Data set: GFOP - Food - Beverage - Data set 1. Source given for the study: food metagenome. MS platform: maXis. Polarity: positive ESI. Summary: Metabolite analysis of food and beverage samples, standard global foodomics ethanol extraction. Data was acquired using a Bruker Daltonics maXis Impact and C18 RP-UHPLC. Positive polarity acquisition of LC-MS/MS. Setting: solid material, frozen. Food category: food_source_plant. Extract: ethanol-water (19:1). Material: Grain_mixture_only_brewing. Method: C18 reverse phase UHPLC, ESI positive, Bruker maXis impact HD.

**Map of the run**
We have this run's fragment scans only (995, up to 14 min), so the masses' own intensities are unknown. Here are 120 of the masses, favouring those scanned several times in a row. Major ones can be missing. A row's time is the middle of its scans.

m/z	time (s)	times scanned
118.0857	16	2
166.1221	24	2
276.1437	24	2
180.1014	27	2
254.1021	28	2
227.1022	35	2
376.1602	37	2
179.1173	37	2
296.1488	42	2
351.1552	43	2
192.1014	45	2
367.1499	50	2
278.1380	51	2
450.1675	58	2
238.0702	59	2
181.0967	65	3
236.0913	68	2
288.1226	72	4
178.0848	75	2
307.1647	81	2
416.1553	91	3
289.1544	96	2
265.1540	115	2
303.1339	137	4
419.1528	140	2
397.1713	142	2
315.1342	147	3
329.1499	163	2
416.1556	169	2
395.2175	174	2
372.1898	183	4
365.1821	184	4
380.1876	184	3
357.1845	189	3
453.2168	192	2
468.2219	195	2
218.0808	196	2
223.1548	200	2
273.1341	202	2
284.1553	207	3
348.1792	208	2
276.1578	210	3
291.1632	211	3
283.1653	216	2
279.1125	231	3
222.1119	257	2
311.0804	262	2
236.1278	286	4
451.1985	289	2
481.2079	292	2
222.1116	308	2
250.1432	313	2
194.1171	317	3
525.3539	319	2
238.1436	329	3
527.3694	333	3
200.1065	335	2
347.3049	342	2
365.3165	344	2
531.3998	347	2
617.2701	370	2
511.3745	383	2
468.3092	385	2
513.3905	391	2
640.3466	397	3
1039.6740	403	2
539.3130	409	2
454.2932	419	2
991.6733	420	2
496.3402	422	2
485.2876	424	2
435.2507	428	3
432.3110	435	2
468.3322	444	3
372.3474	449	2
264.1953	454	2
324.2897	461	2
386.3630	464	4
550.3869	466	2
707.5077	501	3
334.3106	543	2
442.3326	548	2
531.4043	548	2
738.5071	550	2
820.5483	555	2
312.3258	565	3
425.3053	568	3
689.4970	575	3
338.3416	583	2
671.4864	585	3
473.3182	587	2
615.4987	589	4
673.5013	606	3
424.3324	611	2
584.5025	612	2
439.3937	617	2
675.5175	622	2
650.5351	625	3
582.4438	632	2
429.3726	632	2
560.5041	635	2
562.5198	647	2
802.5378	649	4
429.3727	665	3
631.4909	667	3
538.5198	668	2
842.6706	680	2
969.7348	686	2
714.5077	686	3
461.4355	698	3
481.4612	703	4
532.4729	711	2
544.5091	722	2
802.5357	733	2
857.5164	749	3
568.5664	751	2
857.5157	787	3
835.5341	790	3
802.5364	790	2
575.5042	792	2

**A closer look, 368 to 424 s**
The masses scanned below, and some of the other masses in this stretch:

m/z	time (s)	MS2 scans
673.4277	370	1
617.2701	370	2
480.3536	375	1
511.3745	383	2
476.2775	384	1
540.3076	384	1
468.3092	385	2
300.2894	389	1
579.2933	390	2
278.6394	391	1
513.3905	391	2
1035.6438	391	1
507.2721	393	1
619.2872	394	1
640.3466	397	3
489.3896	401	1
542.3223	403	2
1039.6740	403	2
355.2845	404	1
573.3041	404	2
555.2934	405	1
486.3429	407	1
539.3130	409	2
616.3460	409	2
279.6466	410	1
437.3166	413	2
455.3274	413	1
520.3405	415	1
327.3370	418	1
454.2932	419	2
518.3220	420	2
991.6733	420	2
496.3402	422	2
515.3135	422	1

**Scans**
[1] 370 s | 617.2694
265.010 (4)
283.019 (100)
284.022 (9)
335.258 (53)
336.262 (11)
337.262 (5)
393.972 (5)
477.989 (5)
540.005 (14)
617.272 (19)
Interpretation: C27H47NaO12P+; most likely C27H47O12P as [M+Na]+. No structure assigned. Class: Glycerophospholipids.
Assigned peaks:
  283.019: C6H13NaO9P+
  335.258: C21H35O3+
  617.272: C27H47NaO12P+ precursor

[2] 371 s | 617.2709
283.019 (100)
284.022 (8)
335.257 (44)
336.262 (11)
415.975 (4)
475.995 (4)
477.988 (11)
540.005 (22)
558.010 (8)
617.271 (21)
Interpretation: C27H47NaO12P+; most likely C27H47O12P as [M+Na]+. No structure assigned. Class: Glycerophospholipids.
Assigned peaks:
  335.257: C21H35O3+
  617.271: C27H47NaO12P+ precursor

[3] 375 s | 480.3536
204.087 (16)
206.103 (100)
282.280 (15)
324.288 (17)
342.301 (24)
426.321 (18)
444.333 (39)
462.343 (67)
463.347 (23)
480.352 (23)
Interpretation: C24H50NO8+; most likely C24H49NO8 as [M+H]+. No structure assigned.
Assigned peaks:
  204.087: C8H14NO5+
  206.103: C8H16NO5+
  282.280: C18H36NO+
  426.321: C24H44NO5+ (3 H2O lost)
  444.333: C24H46NO6+ (2 H2O lost)
  462.343: C24H48NO7+ (H2O lost)
  480.352: C24H50NO8+ precursor

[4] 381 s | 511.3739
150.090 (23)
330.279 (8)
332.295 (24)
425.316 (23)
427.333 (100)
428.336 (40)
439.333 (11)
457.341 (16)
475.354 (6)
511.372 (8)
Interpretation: Best formula C28H50N2O6 as [M+H]+; not identified further.
Assigned peaks:
  150.090: C9H12NO+
  330.279: C22H36NO+
  332.295: C22H38NO+
  425.316: C27H41N2O2+
  427.333: C27H43N2O2+
  457.341: C28H45N2O3+ (3 H2O lost)
  475.354: C28H47N2O4+ (2 H2O lost)
  511.372: C28H51N2O6+ precursor

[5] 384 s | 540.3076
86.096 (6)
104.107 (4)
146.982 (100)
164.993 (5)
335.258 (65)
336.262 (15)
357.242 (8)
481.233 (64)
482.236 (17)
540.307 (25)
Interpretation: C26H48NNaO7P+; most likely C26H48NO7P as [M+Na]+. No structure assigned. Class: Glycerophospholipids.
Assigned peaks:
  86.096: C5H12N+
  104.107: C5H14NO+
  146.982: C2H5NaO4P+
  164.993: C2H7NaO5P+
  335.258: C21H35O3+
  357.242: C23H33O3+
  481.233: C23H39NaO7P+ (C3H9N lost)
  540.307: C26H48NNaO7P+ precursor

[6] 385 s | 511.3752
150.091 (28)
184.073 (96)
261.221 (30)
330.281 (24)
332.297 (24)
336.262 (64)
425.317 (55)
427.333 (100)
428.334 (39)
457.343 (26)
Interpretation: Mass differences fit 3 H2O to 457.343. No formula scored well. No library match.

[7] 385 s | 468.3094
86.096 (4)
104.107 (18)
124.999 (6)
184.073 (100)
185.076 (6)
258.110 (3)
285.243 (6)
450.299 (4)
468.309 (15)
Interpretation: Level 3: LPC 14:0 | C22H46NO7P | [M+H]+.
Assigned peaks:
  104.107: C5H14NO+
  124.999: C2H6O4P+
  184.073: C5H15NO4P+
  285.243: C17H33O3+
  468.309: C22H47NO7P+ precursor

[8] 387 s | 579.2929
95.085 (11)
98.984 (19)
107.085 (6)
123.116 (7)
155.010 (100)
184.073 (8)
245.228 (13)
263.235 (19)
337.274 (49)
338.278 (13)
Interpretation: Ion formula probably C27H48O11P+. Class: Glycerophospholipids.
Assigned peaks:
  95.085: C7H11+
  98.984: H4O4P+
  107.085: C8H11+
  123.116: C9H15+
  155.010: C3H8O5P+
  263.235: C18H31O+
  337.274: C21H37O3+

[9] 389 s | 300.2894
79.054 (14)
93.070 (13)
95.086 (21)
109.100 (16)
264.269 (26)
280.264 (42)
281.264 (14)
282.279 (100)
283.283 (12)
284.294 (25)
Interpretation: Composition C18H38NO2+; not identified further.
Assigned peaks:
  79.054: C6H7+
  93.070: C7H9+
  95.086: C7H11+
  109.100: C8H13+
  264.269: C18H34N+ (2 H2O lost)
  282.279: C18H36NO+ (H2O lost)

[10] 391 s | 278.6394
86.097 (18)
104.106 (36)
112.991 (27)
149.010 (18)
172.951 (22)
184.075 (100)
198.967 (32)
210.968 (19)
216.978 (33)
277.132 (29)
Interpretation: No formula scored well. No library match.

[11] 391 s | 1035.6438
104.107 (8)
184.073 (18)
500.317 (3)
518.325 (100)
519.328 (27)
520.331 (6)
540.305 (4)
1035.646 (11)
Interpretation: Ion formula probably C52H97N2O14P2+. Class: Glycerophospholipids.
Assigned peaks:
  104.107: C5H14NO+
  184.073: C5H15NO4P+
  1035.646: C52H97N2O14P2+ precursor

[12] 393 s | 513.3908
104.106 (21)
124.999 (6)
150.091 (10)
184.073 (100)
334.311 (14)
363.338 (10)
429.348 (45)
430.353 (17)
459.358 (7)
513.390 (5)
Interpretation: By mass alone: 150.091 C9H12NO+, 104.106 C5H14NO+. No formula scored well. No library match.

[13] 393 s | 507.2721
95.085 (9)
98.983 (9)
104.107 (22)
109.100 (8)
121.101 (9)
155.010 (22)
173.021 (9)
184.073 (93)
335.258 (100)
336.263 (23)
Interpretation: By mass alone: 121.101 C9H13+, 109.100 C8H13+, 104.107 C5H14NO+, 95.085 C7H11+. No formula scored well. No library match.

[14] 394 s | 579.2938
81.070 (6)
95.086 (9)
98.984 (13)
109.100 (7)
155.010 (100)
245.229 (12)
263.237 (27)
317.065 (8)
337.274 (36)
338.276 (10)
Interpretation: Ion formula probably C27H48O11P+. Class: Glycerophospholipids.
Assigned peaks:
  81.070: C6H9+
  95.086: C7H11+
  98.984: H4O4P+
  155.010: C3H8O5P+
  263.237: C18H31O+
  317.065: C16H13O7+
  337.274: C21H37O3+

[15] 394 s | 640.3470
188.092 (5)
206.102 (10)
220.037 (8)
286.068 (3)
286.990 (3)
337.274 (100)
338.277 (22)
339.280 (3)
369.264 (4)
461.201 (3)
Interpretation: C29H55NO12P+; most likely C29H54NO12P as [M+H]+. No structure assigned. Class: Glycerophospholipids.
Assigned peaks:
  206.102: C8H16NO5+
  220.037: C7H11NO5P+
  337.274: C21H37O3+
Possible structures for C29H54NO12P [M+H]+ (probability):
  CCCCCC=CCC=CCCCCCCCC(=O)OC(CO)COP(=O)(O)OCCNCC1(O)OCC(O)C(O)C1O (0.19)
  CCCCCC=CCC=CCCCCCCCC(=O)OCC(O)COP(=O)(O)OCCNCC1(O)OCC(O)C(O)C1O (0.18)
  something else (0.63)

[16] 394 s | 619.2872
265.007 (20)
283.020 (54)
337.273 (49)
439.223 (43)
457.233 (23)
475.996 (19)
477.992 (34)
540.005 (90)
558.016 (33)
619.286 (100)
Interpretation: Composition C27H49NaO12P+; not identified further.

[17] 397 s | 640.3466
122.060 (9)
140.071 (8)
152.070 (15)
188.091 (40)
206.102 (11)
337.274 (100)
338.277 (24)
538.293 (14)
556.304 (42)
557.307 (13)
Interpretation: C29H55NO12P+; most likely C29H54NO12P as [M+H]+. No structure assigned. Class: Glycerophospholipids.
Assigned peaks:
  122.060: C7H8NO+
  140.071: C7H10NO2+
  152.070: C8H10NO2+
  188.091: C8H14NO4+
  206.102: C8H16NO5+
  337.274: C21H37O3+
  538.293: C28H45NO7P+
  556.304: C28H47NO8P+
Possible structures for C29H54NO12P [M+H]+ (probability):
  CCCCCC=CCC=CCCCCCCCC(=O)OCC(O)COP(=O)(O)OCCNCC1(O)OCC(O)C(O)C1O (0.44)
  CCCCCC=CCC=CCCCCCCCC(=O)OC(CO)COP(=O)(O)OCCNCC1(O)OCC(O)C(O)C1O (0.27)
  Hexosyl LPE 18:2, CCCCCC=CCC=CCCCCCCCC(=O)OC(CO)COP(=O)(O)OCCNC1OC(CO)C(O)C(O)C1O (0.06)
  something else (0.23)

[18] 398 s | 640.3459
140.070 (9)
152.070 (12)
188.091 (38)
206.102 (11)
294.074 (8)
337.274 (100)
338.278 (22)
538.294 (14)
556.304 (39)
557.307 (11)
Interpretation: C29H55NO12P+; most likely C29H54NO12P as [M+H]+. No structure assigned. Class: Glycerophospholipids.
Assigned peaks:
  140.070: C7H10NO2+
  152.070: C8H10NO2+
  188.091: C8H14NO4+
  206.102: C8H16NO5+
  337.274: C21H37O3+
  538.294: C28H45NO7P+
  556.304: C28H47NO8P+
Possible structures for C29H54NO12P [M+H]+ (probability):
  CCCCCC=CCC=CCCCCCCCC(=O)OCC(O)COP(=O)(O)OCCNCC1(O)OCC(O)C(O)C1O (0.44)
  CCCCCC=CCC=CCCCCCCCC(=O)OC(CO)COP(=O)(O)OCCNCC1(O)OCC(O)C(O)C1O (0.27)
  Hexosyl LPE 18:2, CCCCCC=CCC=CCCCCCCCC(=O)OC(CO)COP(=O)(O)OCCNC1OC(CO)C(O)C(O)C1O (0.06)
  something else (0.23)

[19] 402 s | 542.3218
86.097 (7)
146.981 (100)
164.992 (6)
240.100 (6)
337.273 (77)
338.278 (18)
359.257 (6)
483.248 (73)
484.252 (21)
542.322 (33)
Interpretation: C26H50NNaO7P+; most likely C26H50NO7P as [M+Na]+. No structure assigned. Class: Glycerophospholipids.
Assigned peaks:
  86.097: C5H12N+
  146.981: C2H5NaO4P+
  164.992: C2H7NaO5P+
  240.100: C15H14NO2+
  337.273: C21H37O3+
  359.257: C23H35O3+
  483.248: C23H41NaO7P+ (C3H9N lost)

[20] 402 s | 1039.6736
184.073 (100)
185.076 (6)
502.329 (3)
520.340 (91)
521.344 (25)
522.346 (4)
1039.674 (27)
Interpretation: Elutes with scan 19, and the two masses fit one molecule, C26H50NO7P, as [M+Na]+ there and [2M+H]+ here. So this ion is probably C52H101N2O14P2+.

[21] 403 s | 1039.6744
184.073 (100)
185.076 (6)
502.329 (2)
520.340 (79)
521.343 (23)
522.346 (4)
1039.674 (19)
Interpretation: Comes out with scan 19, and together they fit one molecule, C26H50NO7P, as [M+Na]+ there and [2M+H]+ here. So this ion is probably C52H101N2O14P2+.

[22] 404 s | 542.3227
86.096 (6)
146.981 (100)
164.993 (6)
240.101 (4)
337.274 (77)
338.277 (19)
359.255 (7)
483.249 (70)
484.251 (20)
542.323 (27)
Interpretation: C26H50NNaO7P+; most likely C26H50NO7P as [M+Na]+. No structure assigned. Class: Glycerophospholipids.
Assigned peaks:
  86.096: C5H12N+
  146.981: C2H5NaO4P+
  337.274: C21H37O3+
  483.249: C23H41NaO7P+ (C3H9N lost)
  542.323: C26H50NNaO7P+ precursor

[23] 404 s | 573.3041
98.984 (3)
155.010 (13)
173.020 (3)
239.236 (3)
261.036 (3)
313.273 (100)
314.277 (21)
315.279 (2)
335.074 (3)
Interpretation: Probably LPI 16:0, C25H49O12P, as [M+H]+.
Assigned peaks:
  155.010: C3H8O5P+
  313.273: C19H37O3+

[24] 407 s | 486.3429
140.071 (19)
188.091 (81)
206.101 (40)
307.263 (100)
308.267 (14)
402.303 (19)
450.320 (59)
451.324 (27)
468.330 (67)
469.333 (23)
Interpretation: Composition C26H48NO7+; not identified further.
Assigned peaks:
  140.071: C7H10NO2+
  188.091: C8H14NO4+
  206.101: C8H16NO5+
  307.263: C20H35O2+
  450.320: C26H44NO5+ (2 H2O lost)
  468.330: C26H46NO6+ (H2O lost)

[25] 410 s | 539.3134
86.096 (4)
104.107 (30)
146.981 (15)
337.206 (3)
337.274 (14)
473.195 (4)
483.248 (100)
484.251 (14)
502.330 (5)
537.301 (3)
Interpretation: Mass differences fit C4H8 to 483.248. By mass alone: 104.107 C5H14NO+. No formula scored well. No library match.

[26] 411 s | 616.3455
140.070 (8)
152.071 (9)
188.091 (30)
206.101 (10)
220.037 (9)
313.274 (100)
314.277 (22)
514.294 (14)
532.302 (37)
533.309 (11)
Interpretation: C27H55NO12P+; most likely C27H54NO12P as [M+H]+. No structure assigned. Class: Glycerophospholipids.
Assigned peaks:
  140.070: C7H10NO2+
  152.071: C8H10NO2+
  188.091: C8H14NO4+
  206.101: C8H16NO5+
  220.037: C7H11NO5P+
  313.274: C19H37O3+
  514.294: C26H45NO7P+
  532.302: C26H47NO8P+
Possible structures for C27H54NO12P [M+H]+ (probability):
  CCCCCCCCCCCCCCCC(=O)OCC(O)COP(=O)(O)OCCNCC1(O)OCC(O)C(O)C1O (0.41)
  CCCCCCCCCCCCCCCC(=O)OC(CO)COP(=O)(O)OCCNCC1(O)OCC(O)C(O)C1O (0.13)
  something else (0.46)

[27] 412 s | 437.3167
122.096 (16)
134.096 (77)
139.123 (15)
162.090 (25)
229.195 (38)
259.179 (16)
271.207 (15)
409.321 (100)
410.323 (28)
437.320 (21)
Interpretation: Ion formula probably C28H41N2O2+.
Assigned peaks:
  122.096: C8H12N+
  134.096: C9H12N+
  139.123: C8H15N2+
  162.090: C10H12NO+
  229.195: C17H25+
  259.179: C16H23N2O+
  409.321: C27H41N2O+ (CO lost)
  437.320: C28H41N2O2+ precursor

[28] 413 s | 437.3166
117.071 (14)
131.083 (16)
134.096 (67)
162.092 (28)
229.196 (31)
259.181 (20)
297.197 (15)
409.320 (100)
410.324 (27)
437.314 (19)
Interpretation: Ion formula probably C28H41N2O2+.
Assigned peaks:
  134.096: C9H12N+
  162.092: C10H12NO+
  229.196: C17H25+
  297.197: C19H25N2O+
  409.320: C27H41N2O+ (CO lost)
  437.314: C28H41N2O2+ precursor

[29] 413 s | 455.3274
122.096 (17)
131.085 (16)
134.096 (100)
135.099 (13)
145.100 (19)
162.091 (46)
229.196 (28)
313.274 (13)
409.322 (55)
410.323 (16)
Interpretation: Ion C28H43N2O3+; neutral C28H42N2O3, RDBE 9; structure open.
Assigned peaks:
  122.096: C8H12N+
  131.085: C10H11+
  134.096: C9H12N+
  145.100: C11H13+
  162.091: C10H12NO+
  229.196: C17H25+
  313.274: C19H37O3+
  409.322: C27H41N2O+ (CH2O2 lost)

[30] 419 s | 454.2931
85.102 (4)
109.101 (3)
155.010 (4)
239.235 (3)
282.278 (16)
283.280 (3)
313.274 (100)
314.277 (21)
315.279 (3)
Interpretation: [M+H]+ of LPE 16:0, C21H44NO7P (rule-based lipid annotation).
Assigned peaks:
  282.278: C18H36NO+
  313.274: C19H37O3+

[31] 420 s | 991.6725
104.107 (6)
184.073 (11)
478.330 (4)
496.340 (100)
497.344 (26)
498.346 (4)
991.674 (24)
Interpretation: Composition C48H101N2O14P2+; not identified further. Class: Glycerophospholipids.
Assigned peaks:
  104.107: C5H14NO+
  184.073: C5H15NO4P+
  991.674: C48H101N2O14P2+ precursor

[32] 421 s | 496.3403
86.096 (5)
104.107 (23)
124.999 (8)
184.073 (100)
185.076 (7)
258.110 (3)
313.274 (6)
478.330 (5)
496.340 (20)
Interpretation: Lipid: LPC 16:0 (C24H50NO7P, [M+H]+). Branching and the place of the chain on the backbone are not determined.
Assigned peaks:
  86.096: C5H12N+
  104.107: C5H14NO+
  124.999: C2H6O4P+
  184.073: C5H15NO4P+
  313.274: C19H37O3+
  478.330: C24H49NO6P+ (H2O lost)
  496.340: C24H51NO7P+ precursor

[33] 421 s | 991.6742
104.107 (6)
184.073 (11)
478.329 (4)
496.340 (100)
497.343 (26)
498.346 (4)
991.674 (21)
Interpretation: Elutes with scan 32, and together they fit one molecule, C24H50NO7P, as [M+H]+ there and [2M+H]+ here. So this ion is probably C48H101N2O14P2+.
Assigned peaks:
  104.107: C5H14NO+
  184.073: C5H15NO4P+
  991.674: C48H101N2O14P2+ precursor

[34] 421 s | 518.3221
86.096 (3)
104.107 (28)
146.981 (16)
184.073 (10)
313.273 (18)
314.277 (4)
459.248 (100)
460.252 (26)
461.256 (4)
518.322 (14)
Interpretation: Elutes with scan 32, and the two masses fit one molecule, C24H50NO7P, as [M+H]+ there and [M+Na]+ here. Level 3: C24H50NO7P | [M+Na]+ | LPC 16:0 or isomer. (lysophosphatidylcholine).
Assigned peaks:
  86.096: C5H12N+
  104.107: C5H14NO+
  146.981: C2H5NaO4P+
  313.273: C19H37O3+
  459.248: C21H41NaO7P+ (C3H9N lost)
  518.322: C24H50NNaO7P+ precursor

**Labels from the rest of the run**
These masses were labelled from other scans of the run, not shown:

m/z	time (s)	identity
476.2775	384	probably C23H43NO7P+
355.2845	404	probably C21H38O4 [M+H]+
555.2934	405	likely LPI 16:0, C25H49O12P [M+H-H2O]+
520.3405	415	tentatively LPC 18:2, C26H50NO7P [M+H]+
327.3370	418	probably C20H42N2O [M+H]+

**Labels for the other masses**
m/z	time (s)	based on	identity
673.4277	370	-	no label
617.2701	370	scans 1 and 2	probably C27H47O12P [M+Na]+
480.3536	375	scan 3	probably C24H49NO8 [M+H]+
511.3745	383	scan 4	probably C28H50N2O6 [M+H]+
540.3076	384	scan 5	probably C26H48NO7P [M+Na]+
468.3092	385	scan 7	LPC 14:0, C22H46NO7P [M+H]+
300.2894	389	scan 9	C18H38NO2+
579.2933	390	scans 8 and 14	tentatively C27H48O11P+
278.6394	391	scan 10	no label
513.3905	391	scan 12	no label
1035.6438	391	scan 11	tentatively C52H97N2O14P2+
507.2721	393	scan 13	no label
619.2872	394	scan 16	probably C27H49NaO12P+
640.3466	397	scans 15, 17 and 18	probably C29H54NO12P [M+H]+
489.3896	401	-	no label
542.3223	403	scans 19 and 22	probably C26H50NO7P [M+Na]+
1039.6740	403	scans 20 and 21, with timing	probably [2M+H]+ of the molecule that gives 542.3223 (C26H50NO7P)
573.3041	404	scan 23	likely LPI 16:0, C25H49O12P [M+H]+
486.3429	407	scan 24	C26H48NO7+
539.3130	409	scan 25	no label
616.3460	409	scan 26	probably C27H54NO12P [M+H]+
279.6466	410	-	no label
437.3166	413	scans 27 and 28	tentatively C28H41N2O2+
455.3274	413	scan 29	C28H43N2O3+
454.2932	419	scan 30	LPE 16:0, C21H44NO7P [M+H]+
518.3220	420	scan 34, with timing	probably [M+Na]+ of the molecule that gives 496.3402 (LPC 16:0)
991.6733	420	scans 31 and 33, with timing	probably [2M+H]+ of the molecule that gives 496.3402 (LPC 16:0)
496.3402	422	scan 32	LPC 16:0, C24H50NO7P [M+H]+
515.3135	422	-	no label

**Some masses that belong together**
- At 403 s, 2 masses probably come from one molecule, C26H50NO7P: 542.3223 [M+Na]+ and 1039.6740 [2M+H]+.
- At 422 s, 3 masses probably come from one molecule, LPC 16:0 (C24H50NO7P): 496.3402 [M+H]+, 518.3220 [M+Na]+ and 991.6733 [2M+H]+.